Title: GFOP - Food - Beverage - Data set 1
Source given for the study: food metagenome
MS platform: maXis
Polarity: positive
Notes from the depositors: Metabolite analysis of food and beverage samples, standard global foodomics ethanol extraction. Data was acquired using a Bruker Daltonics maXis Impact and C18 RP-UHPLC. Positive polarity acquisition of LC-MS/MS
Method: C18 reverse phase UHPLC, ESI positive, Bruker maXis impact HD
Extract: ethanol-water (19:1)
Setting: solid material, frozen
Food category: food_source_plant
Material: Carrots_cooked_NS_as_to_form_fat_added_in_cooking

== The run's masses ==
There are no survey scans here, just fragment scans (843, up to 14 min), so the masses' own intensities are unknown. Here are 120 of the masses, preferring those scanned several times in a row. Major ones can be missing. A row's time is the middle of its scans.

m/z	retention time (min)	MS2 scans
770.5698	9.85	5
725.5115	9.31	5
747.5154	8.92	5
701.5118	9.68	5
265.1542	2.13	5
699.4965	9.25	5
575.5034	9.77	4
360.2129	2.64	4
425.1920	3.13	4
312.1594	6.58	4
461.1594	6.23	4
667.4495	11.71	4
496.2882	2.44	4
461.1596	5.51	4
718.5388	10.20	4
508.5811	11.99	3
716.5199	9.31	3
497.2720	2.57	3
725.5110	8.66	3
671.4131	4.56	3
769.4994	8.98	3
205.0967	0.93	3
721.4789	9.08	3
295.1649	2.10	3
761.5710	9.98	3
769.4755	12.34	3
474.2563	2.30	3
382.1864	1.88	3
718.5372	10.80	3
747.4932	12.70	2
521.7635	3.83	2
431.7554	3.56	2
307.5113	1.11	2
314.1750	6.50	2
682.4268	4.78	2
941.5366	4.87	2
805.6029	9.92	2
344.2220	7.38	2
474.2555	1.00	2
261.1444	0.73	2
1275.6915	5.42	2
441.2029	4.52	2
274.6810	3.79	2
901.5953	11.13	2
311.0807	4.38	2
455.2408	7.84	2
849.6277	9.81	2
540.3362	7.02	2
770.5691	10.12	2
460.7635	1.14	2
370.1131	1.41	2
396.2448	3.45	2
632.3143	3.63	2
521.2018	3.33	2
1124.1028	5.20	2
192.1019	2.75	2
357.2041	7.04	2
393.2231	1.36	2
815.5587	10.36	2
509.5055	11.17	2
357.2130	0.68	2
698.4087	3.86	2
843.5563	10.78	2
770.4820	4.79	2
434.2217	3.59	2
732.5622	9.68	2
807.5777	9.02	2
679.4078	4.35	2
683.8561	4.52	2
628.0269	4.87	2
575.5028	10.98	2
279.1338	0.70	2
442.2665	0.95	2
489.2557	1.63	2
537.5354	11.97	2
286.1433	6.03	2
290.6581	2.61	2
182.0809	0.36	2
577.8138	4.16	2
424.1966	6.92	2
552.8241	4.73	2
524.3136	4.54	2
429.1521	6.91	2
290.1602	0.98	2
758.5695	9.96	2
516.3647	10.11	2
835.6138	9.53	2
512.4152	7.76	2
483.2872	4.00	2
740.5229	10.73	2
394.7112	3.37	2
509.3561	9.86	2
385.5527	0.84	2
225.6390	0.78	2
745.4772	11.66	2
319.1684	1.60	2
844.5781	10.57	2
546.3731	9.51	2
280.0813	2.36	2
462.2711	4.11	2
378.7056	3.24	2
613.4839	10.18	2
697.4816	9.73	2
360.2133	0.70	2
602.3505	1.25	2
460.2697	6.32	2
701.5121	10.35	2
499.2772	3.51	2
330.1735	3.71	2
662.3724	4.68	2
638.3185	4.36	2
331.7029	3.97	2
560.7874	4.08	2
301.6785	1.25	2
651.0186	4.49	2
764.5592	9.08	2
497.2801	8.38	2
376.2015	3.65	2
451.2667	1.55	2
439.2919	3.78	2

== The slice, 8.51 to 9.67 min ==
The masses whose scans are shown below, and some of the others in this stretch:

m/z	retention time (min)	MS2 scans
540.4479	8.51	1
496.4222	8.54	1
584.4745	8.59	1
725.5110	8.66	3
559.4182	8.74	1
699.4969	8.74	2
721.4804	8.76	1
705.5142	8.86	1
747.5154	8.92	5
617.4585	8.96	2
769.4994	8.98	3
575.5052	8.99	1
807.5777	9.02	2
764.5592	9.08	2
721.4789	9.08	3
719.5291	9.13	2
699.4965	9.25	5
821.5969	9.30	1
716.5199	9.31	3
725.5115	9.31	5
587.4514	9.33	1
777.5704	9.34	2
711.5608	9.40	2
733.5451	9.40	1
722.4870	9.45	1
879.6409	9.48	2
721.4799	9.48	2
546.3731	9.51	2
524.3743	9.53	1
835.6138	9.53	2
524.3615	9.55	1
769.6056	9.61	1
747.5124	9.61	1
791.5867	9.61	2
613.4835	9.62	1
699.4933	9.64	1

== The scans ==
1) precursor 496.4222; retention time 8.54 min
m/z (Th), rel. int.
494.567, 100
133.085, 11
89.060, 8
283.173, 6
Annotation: Best ion formula, uncertain: C26H58NO7+. Much of the strong signal is not assigned to this ion.

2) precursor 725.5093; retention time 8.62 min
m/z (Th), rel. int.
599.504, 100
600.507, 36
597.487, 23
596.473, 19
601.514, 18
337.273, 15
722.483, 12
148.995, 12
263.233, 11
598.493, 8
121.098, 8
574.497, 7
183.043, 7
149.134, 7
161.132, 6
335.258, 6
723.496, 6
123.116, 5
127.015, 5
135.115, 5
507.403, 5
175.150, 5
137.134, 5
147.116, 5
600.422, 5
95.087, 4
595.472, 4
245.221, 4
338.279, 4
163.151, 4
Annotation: Ion C41H74O8P+, likely [M+H]+ of C41H73O8P; structure open. Confidence 0.96.
Annotated peaks: 599.504: C39H67O4+; 507.403: C31H55O5+; 337.273: C21H37O3+; 335.258: C21H35O3+; 183.043: C12H7O2+; 161.132: C12H17+; 147.116: C11H15+; 127.015: C2H8O4P+; 123.116: C9H15+

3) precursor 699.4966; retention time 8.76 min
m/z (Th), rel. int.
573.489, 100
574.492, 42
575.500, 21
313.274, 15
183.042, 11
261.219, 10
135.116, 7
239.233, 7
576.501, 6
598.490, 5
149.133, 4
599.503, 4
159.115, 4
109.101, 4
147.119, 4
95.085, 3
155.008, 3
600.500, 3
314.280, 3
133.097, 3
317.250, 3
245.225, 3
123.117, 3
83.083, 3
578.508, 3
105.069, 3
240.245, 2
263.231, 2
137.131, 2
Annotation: [M+H]+ of C39H71O8P; a weak lead is CCC=CCC=CCC=CCCCCCCCC(=O)OC(COC(=O)CCCCCCCCCCCCCCC)COP(=O)(O)OCC or something close to it. Confidence 0.67. Class: Glycerophospholipids.
Annotated peaks: 599.503: C39H67O4+; 575.500: C37H67O4+; 573.489: C37H65O4+; 313.274: C19H37O3+; 183.042: C5H12O5P+; 149.133: C11H17+; 135.116: C10H15+

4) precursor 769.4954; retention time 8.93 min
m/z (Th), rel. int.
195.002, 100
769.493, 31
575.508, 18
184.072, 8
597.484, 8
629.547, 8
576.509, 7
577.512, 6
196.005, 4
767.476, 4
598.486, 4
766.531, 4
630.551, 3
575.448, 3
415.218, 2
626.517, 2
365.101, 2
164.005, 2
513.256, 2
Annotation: Ion C40H75NaO10P+, likely [M+Na]+ of C40H75O10P; structure open. Confidence 0.84. Class: Glycerophospholipids.
Annotated peaks: 769.493: precursor; 629.547: C39H74NaO4+; 195.002: C3H9NaO6P+

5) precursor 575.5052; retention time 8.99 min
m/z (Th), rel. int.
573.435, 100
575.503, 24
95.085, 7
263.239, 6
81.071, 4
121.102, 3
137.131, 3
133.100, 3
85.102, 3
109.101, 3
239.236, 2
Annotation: Ion formula C37H67O4+; adduct and structure open. This scan alone may not settle the call. Much of the strong signal is not assigned to this ion.

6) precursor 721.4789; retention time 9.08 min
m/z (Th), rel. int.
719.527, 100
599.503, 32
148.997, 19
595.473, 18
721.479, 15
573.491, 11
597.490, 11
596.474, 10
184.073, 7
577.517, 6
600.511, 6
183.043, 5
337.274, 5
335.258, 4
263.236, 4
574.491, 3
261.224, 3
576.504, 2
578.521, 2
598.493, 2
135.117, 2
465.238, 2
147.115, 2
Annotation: Ion formula C39H71NaO8P+; adduct and structure open. Another ion of the same compound would help confirm this.

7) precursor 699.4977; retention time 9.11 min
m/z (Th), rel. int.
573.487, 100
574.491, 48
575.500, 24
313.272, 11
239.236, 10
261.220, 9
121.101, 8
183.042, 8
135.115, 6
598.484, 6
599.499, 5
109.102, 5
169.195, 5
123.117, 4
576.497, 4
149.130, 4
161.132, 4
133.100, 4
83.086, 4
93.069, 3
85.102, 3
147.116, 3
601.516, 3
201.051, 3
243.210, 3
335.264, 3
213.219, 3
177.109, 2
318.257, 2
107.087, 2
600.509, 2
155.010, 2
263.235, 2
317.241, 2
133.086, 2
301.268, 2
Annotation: [M+H]+ of C39H71O8P; a weak lead is CCC=CCC=CCC=CCCCCCCCC(=O)OC(COC(=O)CCCCCCCCCCCCCCC)COP(=O)(O)OCC or something close to it. Confidence 0.67. Class: Glycerophospholipids.
Annotated peaks: 599.499: C39H67O4+; 575.500: C37H67O4+; 573.487: C37H65O4+; 313.272: C19H37O3+; 261.220: C18H29O+; 239.236: C16H31O+; 183.042: C5H12O5P+; 169.195: C12H25+; 123.117: C9H15+; 121.101: C9H13+

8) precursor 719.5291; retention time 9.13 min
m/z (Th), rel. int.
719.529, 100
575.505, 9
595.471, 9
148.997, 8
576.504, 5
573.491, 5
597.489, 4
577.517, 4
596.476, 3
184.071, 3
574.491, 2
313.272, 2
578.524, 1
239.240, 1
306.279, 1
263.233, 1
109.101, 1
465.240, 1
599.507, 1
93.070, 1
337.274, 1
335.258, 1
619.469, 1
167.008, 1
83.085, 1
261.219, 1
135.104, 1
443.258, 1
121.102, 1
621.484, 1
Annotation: Low-mass fragments fit 121.102 C9H13+, 109.101 C8H13+, 93.070 C7H9+, 83.085 C6H11+. No confident formula. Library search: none.

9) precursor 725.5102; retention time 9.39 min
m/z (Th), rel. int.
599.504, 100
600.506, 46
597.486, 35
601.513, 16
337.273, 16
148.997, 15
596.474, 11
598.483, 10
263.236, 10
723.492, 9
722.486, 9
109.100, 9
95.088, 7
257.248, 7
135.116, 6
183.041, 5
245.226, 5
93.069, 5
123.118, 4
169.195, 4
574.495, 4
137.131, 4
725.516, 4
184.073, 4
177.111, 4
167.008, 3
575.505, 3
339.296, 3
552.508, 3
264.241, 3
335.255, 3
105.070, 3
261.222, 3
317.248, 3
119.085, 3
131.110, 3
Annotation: Ion C41H74O8P+, likely [M+H]+ of C41H73O8P; structure open. Confidence 0.94.
Annotated peaks: 725.516: precursor; 599.504: C39H67O4+; 337.273: C21H37O3+; 263.236: C18H31O+; 257.248: C16H33O2+; 245.226: C18H29+; 183.041: C5H12O5P+; 169.195: C12H25+; 135.116: C10H15+; 123.118: C9H15+; 93.069: C7H9+

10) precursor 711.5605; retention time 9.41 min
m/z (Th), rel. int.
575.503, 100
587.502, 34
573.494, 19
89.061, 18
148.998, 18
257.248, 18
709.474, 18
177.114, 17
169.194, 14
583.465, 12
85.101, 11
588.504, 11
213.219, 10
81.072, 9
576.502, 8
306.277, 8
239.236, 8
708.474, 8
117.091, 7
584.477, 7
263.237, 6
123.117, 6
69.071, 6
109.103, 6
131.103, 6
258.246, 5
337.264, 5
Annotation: Low-mass fragments fit 169.194 C12H25+, 123.117 C9H15+, 117.091 C6H13O2+, 85.101 C6H13+. No confident formula. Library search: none.

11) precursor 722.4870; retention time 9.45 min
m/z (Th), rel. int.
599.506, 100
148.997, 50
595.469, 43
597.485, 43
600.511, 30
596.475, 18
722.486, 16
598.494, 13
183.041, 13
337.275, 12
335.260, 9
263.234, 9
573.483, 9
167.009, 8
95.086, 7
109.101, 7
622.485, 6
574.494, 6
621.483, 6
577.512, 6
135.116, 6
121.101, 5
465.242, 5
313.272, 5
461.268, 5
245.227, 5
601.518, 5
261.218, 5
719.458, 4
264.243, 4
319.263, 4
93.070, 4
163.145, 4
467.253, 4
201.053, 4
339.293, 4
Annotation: Low-mass fragments fit 121.101 C9H13+, 109.101 C8H13+, 95.086 C7H11+. No confident formula. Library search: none.

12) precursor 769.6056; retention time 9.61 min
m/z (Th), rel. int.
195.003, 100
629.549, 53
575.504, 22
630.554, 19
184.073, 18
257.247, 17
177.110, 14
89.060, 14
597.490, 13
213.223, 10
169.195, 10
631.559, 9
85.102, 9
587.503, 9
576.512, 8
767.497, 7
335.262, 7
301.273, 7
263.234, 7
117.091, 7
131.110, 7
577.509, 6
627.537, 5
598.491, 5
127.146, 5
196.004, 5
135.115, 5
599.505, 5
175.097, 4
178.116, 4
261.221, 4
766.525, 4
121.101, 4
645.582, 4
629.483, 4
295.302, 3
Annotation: Low-mass fragments fit 169.195 C12H25+, 89.060 C4H9O2+. No confident formula. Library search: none.

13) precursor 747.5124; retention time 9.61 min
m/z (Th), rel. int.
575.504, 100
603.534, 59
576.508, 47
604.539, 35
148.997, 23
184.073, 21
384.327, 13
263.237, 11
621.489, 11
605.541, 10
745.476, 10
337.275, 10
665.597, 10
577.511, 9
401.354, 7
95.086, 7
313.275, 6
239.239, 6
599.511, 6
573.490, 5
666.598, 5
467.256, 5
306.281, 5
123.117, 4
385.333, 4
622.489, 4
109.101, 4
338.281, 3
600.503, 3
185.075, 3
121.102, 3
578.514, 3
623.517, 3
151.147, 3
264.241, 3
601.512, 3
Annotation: No confident formula. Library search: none. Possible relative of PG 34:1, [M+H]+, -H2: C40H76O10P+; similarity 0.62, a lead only.

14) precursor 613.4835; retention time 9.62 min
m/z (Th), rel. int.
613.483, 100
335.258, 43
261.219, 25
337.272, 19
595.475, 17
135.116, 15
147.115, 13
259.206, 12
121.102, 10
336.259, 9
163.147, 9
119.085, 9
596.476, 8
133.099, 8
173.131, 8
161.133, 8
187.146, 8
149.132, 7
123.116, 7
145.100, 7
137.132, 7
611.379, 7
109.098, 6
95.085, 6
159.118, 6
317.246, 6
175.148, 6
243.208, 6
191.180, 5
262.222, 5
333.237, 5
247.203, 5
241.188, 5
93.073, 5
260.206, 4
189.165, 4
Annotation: Ion C39H65O5+, likely [M+H]+ of C39H64O5; structure open. Confidence 0.94. Class: Glycerolipids.
Annotated peaks: 613.483: precursor; 596.476: C39H64O4+•; 337.272: C21H37O3+; 335.258: C21H35O3+; 317.246: C21H33O2+; 259.206: C18H27O+; 175.148: C13H19+; 163.147: C12H19+; 161.133: C12H17+; 149.132: C11H17+; 145.100: C11H13+; 137.132: C10H17+; 135.116: C10H15+; 123.116: C9H15+; 121.102: C9H13+; 119.085: C9H11+; 95.085: C7H11+

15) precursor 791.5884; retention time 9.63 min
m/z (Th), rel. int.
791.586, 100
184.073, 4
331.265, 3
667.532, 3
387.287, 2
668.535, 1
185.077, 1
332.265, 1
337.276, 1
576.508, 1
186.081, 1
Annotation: Best ion formula, uncertain: C42H84N2O9P+. Another ion of the same compound would help confirm this. Confidence 0.68.
Annotated peaks: 791.586: precursor; 667.532: C39H74NO5P+•; 576.508: C33H71NO4P+; 387.287: C25H39O3+; 184.073: C5H15NO4P+

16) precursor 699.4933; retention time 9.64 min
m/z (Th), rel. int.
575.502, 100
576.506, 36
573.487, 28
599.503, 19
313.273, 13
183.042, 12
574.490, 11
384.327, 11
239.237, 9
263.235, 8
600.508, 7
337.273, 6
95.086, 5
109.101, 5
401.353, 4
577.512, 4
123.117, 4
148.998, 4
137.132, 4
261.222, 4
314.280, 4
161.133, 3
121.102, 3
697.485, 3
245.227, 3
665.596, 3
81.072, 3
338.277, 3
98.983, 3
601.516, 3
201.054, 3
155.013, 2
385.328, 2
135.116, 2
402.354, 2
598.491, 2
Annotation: Best ion formula, uncertain: C39H72O8P+. Another ion of the same compound would help confirm this. Confidence 0.58.
Annotated peaks: 599.503: C39H67O4+; 575.502: C37H67O4+; 573.487: C37H65O4+; 337.273: C21H37O3+; 313.273: C19H37O3+; 239.237: C16H31O+; 183.042: C5H12O5P+; 123.117: C9H15+; 109.101: C8H13+; 95.086: C7H11+

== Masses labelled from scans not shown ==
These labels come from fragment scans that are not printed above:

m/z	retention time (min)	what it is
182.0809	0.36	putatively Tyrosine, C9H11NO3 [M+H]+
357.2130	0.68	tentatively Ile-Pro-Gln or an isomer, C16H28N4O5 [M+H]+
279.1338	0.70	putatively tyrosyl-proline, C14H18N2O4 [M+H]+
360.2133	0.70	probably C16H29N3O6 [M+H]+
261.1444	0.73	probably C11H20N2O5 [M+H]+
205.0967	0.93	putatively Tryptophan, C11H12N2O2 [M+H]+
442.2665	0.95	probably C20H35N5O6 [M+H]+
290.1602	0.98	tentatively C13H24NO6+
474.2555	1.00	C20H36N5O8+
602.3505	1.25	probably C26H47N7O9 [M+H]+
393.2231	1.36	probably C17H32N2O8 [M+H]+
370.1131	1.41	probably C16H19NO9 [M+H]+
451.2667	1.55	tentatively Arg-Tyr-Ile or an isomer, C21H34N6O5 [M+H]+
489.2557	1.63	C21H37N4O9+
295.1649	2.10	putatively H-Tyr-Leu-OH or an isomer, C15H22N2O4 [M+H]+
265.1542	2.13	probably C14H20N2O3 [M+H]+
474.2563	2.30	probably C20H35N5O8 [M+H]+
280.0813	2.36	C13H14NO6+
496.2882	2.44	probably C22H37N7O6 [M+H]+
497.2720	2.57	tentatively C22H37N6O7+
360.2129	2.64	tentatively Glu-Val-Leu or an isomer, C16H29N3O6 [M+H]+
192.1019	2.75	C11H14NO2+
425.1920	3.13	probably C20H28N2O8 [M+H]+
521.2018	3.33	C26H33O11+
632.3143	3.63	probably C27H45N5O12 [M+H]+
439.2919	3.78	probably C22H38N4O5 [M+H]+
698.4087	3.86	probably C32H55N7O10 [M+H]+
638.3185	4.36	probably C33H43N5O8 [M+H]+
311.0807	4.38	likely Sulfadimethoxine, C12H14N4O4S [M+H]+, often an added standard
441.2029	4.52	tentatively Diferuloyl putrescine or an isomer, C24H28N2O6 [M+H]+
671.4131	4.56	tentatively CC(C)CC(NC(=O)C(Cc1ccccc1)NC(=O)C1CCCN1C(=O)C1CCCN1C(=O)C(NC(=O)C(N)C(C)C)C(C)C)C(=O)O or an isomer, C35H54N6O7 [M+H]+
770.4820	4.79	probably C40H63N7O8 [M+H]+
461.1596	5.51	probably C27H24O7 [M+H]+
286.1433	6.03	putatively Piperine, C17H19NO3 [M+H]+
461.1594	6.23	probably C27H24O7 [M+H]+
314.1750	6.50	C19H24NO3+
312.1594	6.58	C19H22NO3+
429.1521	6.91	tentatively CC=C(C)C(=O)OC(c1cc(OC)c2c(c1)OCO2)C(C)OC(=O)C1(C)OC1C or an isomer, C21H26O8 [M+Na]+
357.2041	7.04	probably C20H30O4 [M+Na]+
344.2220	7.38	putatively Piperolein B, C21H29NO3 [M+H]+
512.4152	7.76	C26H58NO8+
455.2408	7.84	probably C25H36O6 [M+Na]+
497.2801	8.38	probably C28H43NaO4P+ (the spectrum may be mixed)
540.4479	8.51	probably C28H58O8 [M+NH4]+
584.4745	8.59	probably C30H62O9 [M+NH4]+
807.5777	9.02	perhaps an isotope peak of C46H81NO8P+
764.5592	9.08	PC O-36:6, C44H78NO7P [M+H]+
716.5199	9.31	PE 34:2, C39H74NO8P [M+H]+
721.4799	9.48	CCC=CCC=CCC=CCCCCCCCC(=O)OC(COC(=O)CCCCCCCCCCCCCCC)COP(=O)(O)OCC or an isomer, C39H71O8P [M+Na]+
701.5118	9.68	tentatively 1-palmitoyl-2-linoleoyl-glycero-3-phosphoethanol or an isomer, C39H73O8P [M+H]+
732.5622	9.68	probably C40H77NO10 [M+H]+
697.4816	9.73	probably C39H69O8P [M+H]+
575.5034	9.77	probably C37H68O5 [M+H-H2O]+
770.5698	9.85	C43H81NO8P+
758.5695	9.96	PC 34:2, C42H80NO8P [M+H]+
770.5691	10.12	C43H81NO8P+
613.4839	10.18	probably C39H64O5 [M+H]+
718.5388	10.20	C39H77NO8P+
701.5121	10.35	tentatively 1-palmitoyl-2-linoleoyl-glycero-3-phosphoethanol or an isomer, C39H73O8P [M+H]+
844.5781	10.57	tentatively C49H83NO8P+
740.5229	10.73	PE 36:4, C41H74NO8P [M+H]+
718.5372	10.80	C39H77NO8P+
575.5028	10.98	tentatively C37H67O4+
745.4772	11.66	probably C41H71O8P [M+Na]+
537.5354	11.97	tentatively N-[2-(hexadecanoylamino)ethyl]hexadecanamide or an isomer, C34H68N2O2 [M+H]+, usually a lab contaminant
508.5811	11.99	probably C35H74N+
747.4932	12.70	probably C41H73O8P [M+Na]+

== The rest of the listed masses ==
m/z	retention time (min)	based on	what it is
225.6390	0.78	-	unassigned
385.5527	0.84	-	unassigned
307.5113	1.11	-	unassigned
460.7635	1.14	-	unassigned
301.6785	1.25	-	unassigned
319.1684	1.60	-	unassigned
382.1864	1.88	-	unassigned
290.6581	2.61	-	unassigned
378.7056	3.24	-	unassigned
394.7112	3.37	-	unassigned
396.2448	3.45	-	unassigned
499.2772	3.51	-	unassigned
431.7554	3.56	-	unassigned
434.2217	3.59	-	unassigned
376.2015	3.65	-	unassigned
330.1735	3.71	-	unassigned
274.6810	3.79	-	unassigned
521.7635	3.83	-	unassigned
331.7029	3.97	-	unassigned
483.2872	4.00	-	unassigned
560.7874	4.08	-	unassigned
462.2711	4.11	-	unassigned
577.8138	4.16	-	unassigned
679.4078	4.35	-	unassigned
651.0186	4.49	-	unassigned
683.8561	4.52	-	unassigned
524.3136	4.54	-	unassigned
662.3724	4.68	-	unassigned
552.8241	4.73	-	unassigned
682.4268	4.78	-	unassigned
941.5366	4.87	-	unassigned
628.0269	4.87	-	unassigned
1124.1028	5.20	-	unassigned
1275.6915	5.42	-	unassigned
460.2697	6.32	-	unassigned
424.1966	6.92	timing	probably [M+NH4]+ of the molecule that gives 429.1521 (C21H26O8)
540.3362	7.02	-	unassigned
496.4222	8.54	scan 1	tentatively C26H58NO7+ (the spectrum may be mixed)
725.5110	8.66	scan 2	probably C41H73O8P [M+H]+
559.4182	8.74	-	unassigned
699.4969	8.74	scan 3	tentatively CCC=CCC=CCC=CCCCCCCCC(=O)OC(COC(=O)CCCCCCCCCCCCCCC)COP(=O)(O)OCC or an isomer, C39H71O8P [M+H]+
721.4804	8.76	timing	probably [M+Na]+ of the molecule that gives 699.4969 (C39H71O8P)
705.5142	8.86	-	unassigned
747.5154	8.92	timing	probably [M+H]+ of the molecule that gives 769.4994 (C40H75O10P)
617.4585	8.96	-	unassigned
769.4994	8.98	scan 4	probably C40H75O10P [M+Na]+
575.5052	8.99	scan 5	probably C37H67O4+ (the spectrum may be mixed)
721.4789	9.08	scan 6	probably C39H71NaO8P+
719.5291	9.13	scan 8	unassigned
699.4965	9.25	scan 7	tentatively CCC=CCC=CCC=CCCCCCCCC(=O)OC(COC(=O)CCCCCCCCCCCCCCC)COP(=O)(O)OCC or an isomer, C39H71O8P [M+H]+
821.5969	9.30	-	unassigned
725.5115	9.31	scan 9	probably C41H73O8P [M+H]+
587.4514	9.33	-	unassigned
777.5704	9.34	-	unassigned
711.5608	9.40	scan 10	unassigned
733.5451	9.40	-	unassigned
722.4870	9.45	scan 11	unassigned
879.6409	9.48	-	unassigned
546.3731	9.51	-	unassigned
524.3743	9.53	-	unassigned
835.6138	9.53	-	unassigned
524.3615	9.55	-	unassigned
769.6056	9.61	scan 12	unassigned
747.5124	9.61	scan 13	unassigned
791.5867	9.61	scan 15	tentatively C42H84N2O9P+
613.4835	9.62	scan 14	probably C39H64O5 [M+H]+
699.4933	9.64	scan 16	tentatively C39H72O8P+
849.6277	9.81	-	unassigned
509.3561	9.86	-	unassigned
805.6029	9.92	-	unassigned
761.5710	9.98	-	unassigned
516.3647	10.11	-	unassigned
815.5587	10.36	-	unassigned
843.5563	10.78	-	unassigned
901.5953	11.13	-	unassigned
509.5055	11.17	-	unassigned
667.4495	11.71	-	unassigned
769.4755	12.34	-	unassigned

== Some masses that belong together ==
- At 6.91 min, 2 masses probably come from one molecule, tentatively CC=C(C)C(=O)OC(c1cc(OC)c2c(c1)OCO2)C(C)OC(=O)C1(C)OC1C or an isomer (C21H26O8): 429.1521 [M+Na]+ and 424.1966 [M+NH4]+.
- At 8.74 min, 2 masses probably come from one molecule, tentatively CCC=CCC=CCC=CCCCCCCCC(=O)OC(COC(=O)CCCCCCCCCCCCCCC)COP(=O)(O)OCC or an isomer (C39H71O8P): 699.4969 [M+H]+ and 721.4804 [M+Na]+.
- At 8.98 min, 2 masses probably come from one molecule, C40H75O10P: 769.4994 [M+Na]+ and 747.5154 [M+H]+.